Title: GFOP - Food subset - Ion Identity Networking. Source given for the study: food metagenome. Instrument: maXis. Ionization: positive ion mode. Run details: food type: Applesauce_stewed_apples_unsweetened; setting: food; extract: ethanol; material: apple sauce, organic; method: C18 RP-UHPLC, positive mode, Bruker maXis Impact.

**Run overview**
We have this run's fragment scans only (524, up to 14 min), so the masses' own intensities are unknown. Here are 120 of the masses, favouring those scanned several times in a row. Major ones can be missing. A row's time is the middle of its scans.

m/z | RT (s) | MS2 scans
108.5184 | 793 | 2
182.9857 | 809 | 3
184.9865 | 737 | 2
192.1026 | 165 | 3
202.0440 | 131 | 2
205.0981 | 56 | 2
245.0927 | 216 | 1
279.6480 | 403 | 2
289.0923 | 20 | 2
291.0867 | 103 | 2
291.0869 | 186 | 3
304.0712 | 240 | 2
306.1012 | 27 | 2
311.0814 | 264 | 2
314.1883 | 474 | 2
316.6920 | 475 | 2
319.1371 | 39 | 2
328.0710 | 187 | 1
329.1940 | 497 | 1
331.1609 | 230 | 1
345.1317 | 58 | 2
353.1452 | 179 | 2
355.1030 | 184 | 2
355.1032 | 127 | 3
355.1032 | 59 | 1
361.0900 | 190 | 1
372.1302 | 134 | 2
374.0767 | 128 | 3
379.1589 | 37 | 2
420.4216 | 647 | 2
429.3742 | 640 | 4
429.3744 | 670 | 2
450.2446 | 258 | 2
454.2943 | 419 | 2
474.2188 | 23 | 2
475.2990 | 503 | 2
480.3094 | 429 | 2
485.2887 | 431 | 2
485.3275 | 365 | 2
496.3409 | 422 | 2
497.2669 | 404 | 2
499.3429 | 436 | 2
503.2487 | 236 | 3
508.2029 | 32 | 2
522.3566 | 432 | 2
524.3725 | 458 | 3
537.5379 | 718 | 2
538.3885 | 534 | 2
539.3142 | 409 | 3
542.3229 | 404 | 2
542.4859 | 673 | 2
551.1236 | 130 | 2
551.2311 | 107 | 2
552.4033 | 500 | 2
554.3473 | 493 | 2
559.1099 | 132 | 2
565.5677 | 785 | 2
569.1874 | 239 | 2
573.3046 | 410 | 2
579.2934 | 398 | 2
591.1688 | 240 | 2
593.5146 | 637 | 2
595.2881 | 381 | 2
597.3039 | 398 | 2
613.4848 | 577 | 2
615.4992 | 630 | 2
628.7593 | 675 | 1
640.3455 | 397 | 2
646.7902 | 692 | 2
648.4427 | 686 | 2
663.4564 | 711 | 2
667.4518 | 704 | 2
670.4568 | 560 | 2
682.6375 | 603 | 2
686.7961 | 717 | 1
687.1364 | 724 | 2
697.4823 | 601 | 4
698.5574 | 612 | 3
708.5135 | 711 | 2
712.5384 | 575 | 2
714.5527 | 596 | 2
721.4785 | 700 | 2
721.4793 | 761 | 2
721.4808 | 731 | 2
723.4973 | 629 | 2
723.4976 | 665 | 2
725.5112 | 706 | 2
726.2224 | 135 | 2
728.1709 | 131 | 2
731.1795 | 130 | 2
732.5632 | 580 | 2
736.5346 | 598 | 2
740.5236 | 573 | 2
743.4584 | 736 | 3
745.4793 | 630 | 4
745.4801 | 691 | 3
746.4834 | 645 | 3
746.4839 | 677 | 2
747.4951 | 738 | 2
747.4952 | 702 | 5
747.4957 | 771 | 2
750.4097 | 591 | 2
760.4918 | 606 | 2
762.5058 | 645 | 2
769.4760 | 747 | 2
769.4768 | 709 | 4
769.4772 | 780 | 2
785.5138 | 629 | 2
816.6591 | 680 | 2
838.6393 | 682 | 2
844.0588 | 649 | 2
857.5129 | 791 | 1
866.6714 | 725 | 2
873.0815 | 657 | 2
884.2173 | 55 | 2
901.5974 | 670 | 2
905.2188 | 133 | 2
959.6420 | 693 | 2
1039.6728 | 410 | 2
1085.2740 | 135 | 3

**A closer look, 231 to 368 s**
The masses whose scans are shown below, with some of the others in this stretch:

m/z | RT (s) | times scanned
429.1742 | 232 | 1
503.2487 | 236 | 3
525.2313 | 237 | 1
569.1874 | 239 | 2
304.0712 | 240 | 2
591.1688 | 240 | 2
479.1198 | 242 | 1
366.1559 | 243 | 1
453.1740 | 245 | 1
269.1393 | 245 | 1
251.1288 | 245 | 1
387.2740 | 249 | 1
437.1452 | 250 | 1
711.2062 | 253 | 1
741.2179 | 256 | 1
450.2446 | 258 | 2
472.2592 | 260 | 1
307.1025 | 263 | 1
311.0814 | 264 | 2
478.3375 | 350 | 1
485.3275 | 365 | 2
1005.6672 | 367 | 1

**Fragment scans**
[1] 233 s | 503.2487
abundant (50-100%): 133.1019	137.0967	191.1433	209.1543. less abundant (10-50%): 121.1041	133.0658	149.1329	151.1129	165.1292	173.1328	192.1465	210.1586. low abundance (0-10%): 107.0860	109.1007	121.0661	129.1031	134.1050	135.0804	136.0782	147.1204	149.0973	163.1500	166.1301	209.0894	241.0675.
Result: Tentatively CC1=C(C=CC(C)OC2OC(COC3OCC(O)C(O)C3O)C(O)C(O)C2O)C(C)(C)CC(=O)C1 or a related isomer (C24H38O11, [M+H]+). Class: Fatty Acyls.
Structure candidates for C24H38O11 [M+H]+, most likely first:
25% CC1=C(C=CC(C)OC2OC(COC3OCC(O)C(O)C3O)C(O)C(O)C2O)C(C)(C)CC(=O)C1
7% CC1=CC(=O)CC(C)(C)C1C=CC(C)OC1OC(COC2OC(CO)C(O)C2O)C(O)C(O)C1O
5% CC1=C(C=CC(C)OC2OC(CO)C(O)C(O)C2OC2OCC(O)(CO)C2O)C(C)(C)CC(=O)C1
3% 3-Oxo-alpha-ionol 9-[apiosyl-(1->6)-glucoside], CC1=CC(=O)CC(C)(C)C1C=CC(C)OC1OC(COC2OCC(O)(CO)C2O)C(O)C(O)C1O
60% something else
Peak formulas, by exact mass:
m/z 209.1543 C13H21O2+
m/z 173.1328 C13H17+
m/z 165.1292 C11H17O+
m/z 163.1500 C12H19+
m/z 151.1129 C10H15O+
m/z 149.1329 C11H17+
m/z 149.0973 C10H13O+
m/z 137.0967 C9H13O+
m/z 135.0804 C9H11O+
m/z 133.1019 C10H13+
m/z 133.0658 C9H9O+
m/z 121.0661 C8H9O+
m/z 107.0860 C8H11+

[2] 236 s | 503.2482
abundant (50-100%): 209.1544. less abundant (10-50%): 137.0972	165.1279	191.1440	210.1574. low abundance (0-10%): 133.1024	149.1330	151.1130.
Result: Tentatively CC1=C(C=CC(C)OC2OC(COC3OCC(O)C(O)C3O)C(O)C(O)C2O)C(C)(C)CC(=O)C1 or a related isomer (C24H38O11, [M+H]+). Class: Fatty Acyls.
Structure candidates for C24H38O11 [M+H]+, most likely first:
25% CC1=C(C=CC(C)OC2OC(COC3OCC(O)C(O)C3O)C(O)C(O)C2O)C(C)(C)CC(=O)C1
7% CC1=CC(=O)CC(C)(C)C1C=CC(C)OC1OC(COC2OC(CO)C(O)C2O)C(O)C(O)C1O
5% CC1=C(C=CC(C)OC2OC(CO)C(O)C(O)C2OC2OCC(O)(CO)C2O)C(C)(C)CC(=O)C1
3% 3-Oxo-alpha-ionol 9-[apiosyl-(1->6)-glucoside], CC1=CC(=O)CC(C)(C)C1C=CC(C)OC1OC(COC2OCC(O)(CO)C2O)C(O)C(O)C1O
60% something else
Peak formulas, by exact mass:
m/z 209.1544 C13H21O2+
m/z 191.1440 C13H19O+
m/z 165.1279 C11H17O+
m/z 151.1130 C10H15O+
m/z 149.1330 C11H17+
m/z 137.0972 C9H13O+
m/z 133.1024 C10H13+

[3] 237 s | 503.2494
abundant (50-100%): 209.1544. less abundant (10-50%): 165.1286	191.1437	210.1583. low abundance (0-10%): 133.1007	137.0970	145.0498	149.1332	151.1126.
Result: Tentatively CC1=C(C=CC(C)OC2OC(COC3OCC(O)C(O)C3O)C(O)C(O)C2O)C(C)(C)CC(=O)C1 or a related isomer (C24H38O11, [M+H]+). Class: Fatty Acyls.
Structure candidates for C24H38O11 [M+H]+, most likely first:
25% CC1=C(C=CC(C)OC2OC(COC3OCC(O)C(O)C3O)C(O)C(O)C2O)C(C)(C)CC(=O)C1
7% CC1=CC(=O)CC(C)(C)C1C=CC(C)OC1OC(COC2OC(CO)C(O)C2O)C(O)C(O)C1O
5% CC1=C(C=CC(C)OC2OC(CO)C(O)C(O)C2OC2OCC(O)(CO)C2O)C(C)(C)CC(=O)C1
3% 3-Oxo-alpha-ionol 9-[apiosyl-(1->6)-glucoside], CC1=CC(=O)CC(C)(C)C1C=CC(C)OC1OC(COC2OCC(O)(CO)C2O)C(O)C(O)C1O
60% something else
Peak formulas, by exact mass:
m/z 209.1544 C13H21O2+
m/z 191.1437 C13H19O+
m/z 165.1286 C11H17O+
m/z 151.1126 C10H15O+
m/z 149.1332 C11H17+
m/z 145.0498 C6H9O4+
m/z 137.0970 C9H13O+

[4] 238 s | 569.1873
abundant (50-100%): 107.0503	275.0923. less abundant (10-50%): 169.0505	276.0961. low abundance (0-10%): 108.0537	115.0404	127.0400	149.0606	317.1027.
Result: C26H33O14+; most likely C26H32O14 as [M+H]+. No structure assigned. Class: Flavonoids.
Peak formulas, by exact mass:
m/z 275.0923 C15H15O5+
m/z 169.0505 C8H9O4+
m/z 149.0606 C9H9O2+
m/z 127.0400 C6H7O3+
m/z 115.0404 C5H7O3+
m/z 107.0503 C7H7O+

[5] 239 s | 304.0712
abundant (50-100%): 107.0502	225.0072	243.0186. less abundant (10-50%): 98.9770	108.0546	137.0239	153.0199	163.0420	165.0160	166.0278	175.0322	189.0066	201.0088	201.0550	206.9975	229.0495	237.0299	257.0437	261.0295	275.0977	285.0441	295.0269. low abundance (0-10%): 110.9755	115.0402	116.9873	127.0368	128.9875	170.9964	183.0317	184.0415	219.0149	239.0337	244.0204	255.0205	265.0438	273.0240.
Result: Reads as calcium adduct ion (CaC10H18NO7+).

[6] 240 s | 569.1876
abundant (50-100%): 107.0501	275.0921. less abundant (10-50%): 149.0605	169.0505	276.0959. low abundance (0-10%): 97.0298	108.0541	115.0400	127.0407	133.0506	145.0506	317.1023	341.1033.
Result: C26H33O14+; most likely C26H32O14 as [M+H]+. No structure assigned. Class: Flavonoids.
Peak formulas, by exact mass:
m/z 341.1033 C19H17O6+
m/z 275.0921 C15H15O5+
m/z 169.0505 C8H9O4+
m/z 149.0605 C9H9O2+
m/z 145.0506 C6H9O4+
m/z 133.0506 C5H9O4+
m/z 127.0407 C6H7O3+
m/z 115.0400 C5H7O3+
m/z 107.0501 C7H7O+
m/z 97.0298 C5H5O2+

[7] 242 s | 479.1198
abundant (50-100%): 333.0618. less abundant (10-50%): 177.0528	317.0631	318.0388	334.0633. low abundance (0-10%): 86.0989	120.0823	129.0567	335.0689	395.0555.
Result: Ion formula C22H23O12+; adduct and structure open. Class: Flavonoids. A better scan would help confirm this.
Peak formulas, by exact mass:
m/z 333.0618 C16H13O8+
m/z 318.0388 C15H10O8+•

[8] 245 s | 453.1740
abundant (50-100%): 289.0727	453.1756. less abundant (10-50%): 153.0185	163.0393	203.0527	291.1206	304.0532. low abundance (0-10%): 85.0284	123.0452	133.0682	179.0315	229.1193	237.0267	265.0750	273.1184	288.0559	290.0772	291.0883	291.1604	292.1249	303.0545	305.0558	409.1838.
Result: Small ions: 123.0452 C7H7O2+, 85.0284 C4H5O2+. No formula scored well. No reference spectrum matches.

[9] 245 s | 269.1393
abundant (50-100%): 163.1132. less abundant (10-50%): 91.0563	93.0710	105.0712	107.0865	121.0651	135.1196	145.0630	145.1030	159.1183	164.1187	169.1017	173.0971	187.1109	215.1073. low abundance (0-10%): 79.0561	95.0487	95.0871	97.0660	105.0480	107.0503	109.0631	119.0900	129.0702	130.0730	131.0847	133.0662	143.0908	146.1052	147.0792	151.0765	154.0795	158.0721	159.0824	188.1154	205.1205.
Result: C14H21O5+; most likely C14H20O5 as [M+H]+. No structure assigned.
Peak formulas, by exact mass:
m/z 215.1073 C14H15O2+
m/z 173.0971 C12H13O+
m/z 169.1017 C13H13+
m/z 163.1132 C11H15O+
m/z 159.1183 C12H15+
m/z 159.0824 C11H11O+
m/z 151.0765 C9H11O2+
m/z 145.1030 C11H13+
m/z 133.0662 C9H9O+
m/z 129.0702 C10H9+
m/z 121.0651 C8H9O+
m/z 107.0865 C8H11+
m/z 107.0503 C7H7O+
m/z 105.0712 C8H9+
m/z 97.0660 C6H9O+
m/z 95.0871 C7H11+
m/z 93.0710 C7H9+

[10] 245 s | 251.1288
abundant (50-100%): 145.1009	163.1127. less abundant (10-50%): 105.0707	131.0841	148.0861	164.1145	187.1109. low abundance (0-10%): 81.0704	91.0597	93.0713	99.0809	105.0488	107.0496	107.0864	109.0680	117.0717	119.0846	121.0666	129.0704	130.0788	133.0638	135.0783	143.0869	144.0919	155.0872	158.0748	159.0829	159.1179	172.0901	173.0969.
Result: Comes out with scan 9, and together they fit one molecule, C14H20O5, as [M+H]+ there and [M+H-H2O]+ here. That would make the ion C14H19O4+.
Peak formulas, by exact mass:
m/z 173.0969 C12H13O+
m/z 163.1127 C11H15O+
m/z 159.1179 C12H15+
m/z 155.0872 C12H11+
m/z 143.0869 C11H11+
m/z 129.0704 C10H9+
m/z 121.0666 C8H9O+
m/z 107.0864 C8H11+
m/z 107.0496 C7H7O+
m/z 105.0707 C8H9+
m/z 99.0809 C6H11O+
m/z 93.0713 C7H9+
m/z 81.0704 C6H9+

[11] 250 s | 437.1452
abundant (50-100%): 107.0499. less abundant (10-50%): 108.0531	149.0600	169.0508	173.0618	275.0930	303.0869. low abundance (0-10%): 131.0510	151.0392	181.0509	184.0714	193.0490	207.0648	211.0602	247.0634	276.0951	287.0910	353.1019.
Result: [M+H]+ of C21H24O10; probably Phloridzin, O=C(CCc1ccc(O)cc1)c1c(O)cc(O)cc1OC1OC(CO)C(O)C(O)C1O or a near isomer. Class: Flavonoids.
Peak formulas, by exact mass:
m/z 275.0930 C15H15O5+
m/z 181.0509 C9H9O4+
m/z 173.0618 C11H9O2+
m/z 169.0508 C8H9O4+
m/z 151.0392 C8H7O3+
m/z 149.0600 C9H9O2+
m/z 107.0499 C7H7O+

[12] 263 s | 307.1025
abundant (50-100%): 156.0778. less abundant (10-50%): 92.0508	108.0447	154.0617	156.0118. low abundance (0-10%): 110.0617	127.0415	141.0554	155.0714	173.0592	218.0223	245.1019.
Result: Small ions: 156.0778 C6H10N3O2+, 154.0617 C6H8N3O2+. No formula scored well. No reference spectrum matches.

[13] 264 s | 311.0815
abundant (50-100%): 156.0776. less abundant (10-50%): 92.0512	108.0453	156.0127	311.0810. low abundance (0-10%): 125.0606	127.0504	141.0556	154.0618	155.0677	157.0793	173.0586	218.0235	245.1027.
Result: [M+H]+ of C12H14N4O4S, probably Sulfadimethoxine, COc1cc(NS(=O)(=O)c2ccc(N)cc2)nc(OC)n1. Class: Benzene and substituted derivatives.
Structure candidates for C12H14N4O4S [M+H]+, most likely first:
78% Sulfadimethoxine, COc1cc(NS(=O)(=O)c2ccc(N)cc2)nc(OC)n1
9% sulphamoprine, COc1cc(OC)nc(NS(=O)(=O)c2ccc(N)cc2)n1
5% Sulfadoxine, COc1ncnc(NS(=O)(=O)c2ccc(N)cc2)c1OC
8% something else
Peak formulas, by exact mass:
m/z 311.0810 precursor
m/z 218.0235 C6H8N3O4S+ (*S(=O)(=O)Nc1cc(OC)nc(OC)n1)
m/z 156.0776 C6H10N3O2+ (*Nc1cc(OC)nc(OC)n1)
m/z 156.0127 C6H6NO2S+ (*S(=O)(=O)c1ccc(N)cc1)
m/z 154.0618 C6H8N3O2+ (*Nc1cc(OC)nc(OC)n1)
m/z 141.0556 C7H9O3+
m/z 127.0504 C5H7N2O2+
m/z 125.0606 C7H9O2+
m/z 108.0453 C6H6NO+

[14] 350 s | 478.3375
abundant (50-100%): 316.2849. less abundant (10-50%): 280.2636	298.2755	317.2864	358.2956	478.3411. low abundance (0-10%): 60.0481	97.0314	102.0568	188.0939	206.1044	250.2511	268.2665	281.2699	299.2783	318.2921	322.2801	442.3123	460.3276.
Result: Losses from the precursor: C6H10O5 to 316.2849, C6H12O6 to 298.2755. No formula scored well. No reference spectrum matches.

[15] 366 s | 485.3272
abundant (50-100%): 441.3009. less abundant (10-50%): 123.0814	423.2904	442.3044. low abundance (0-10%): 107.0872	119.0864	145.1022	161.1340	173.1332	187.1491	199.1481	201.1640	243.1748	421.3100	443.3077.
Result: C30H45O5+; most likely C30H44O5 as [M+H]+. No structure assigned.

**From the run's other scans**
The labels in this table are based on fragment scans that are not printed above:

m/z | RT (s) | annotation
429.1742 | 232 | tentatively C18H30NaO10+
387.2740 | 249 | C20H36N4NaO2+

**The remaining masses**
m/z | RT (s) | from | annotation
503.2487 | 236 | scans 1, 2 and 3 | tentatively CC1=C(C=CC(C)OC2OC(COC3OCC(O)C(O)C3O)C(O)C(O)C2O)C(C)(C)CC(=O)C1 or an isomer, C24H38O11 [M+H]+
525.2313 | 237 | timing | probably [M+Na]+ of the molecule that gives 503.2487 (C24H38O11)
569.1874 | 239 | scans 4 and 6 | probably C26H32O14 [M+H]+
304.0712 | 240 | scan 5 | probably a calcium adduct ion
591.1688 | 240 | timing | probably [M+Na]+ of the molecule that gives 569.1874 (C26H32O14)
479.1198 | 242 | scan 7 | probably C22H23O12+
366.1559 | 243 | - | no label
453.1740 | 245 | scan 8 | no label
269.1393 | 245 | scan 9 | probably C14H20O5 [M+H]+
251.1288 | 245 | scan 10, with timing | probably [M+H-H2O]+ of the molecule that gives 269.1393 (C14H20O5)
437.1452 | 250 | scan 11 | likely Phloridzin or an isomer, C21H24O10 [M+H]+
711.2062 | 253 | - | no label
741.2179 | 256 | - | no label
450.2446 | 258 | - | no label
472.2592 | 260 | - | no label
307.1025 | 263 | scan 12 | no label
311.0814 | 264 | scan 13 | likely Sulfadimethoxine, C12H14N4O4S [M+H]+, often an added standard
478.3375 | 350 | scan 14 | no label
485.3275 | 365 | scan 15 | probably C30H44O5 [M+H]+
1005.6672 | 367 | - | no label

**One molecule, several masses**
- At 236 s, 2 masses probably come from one molecule, tentatively CC1=C(C=CC(C)OC2OC(COC3OCC(O)C(O)C3O)C(O)C(O)C2O)C(C)(C)CC(=O)C1 or an isomer (C24H38O11): 503.2487 [M+H]+ and 525.2313 [M+Na]+.
- At 239 s, 2 masses probably come from one molecule, C26H32O14: 569.1874 [M+H]+ and 591.1688 [M+Na]+.
- At 245 s, 2 masses probably come from one molecule, C14H20O5: 269.1393 [M+H]+ and 251.1288 [M+H-H2O]+.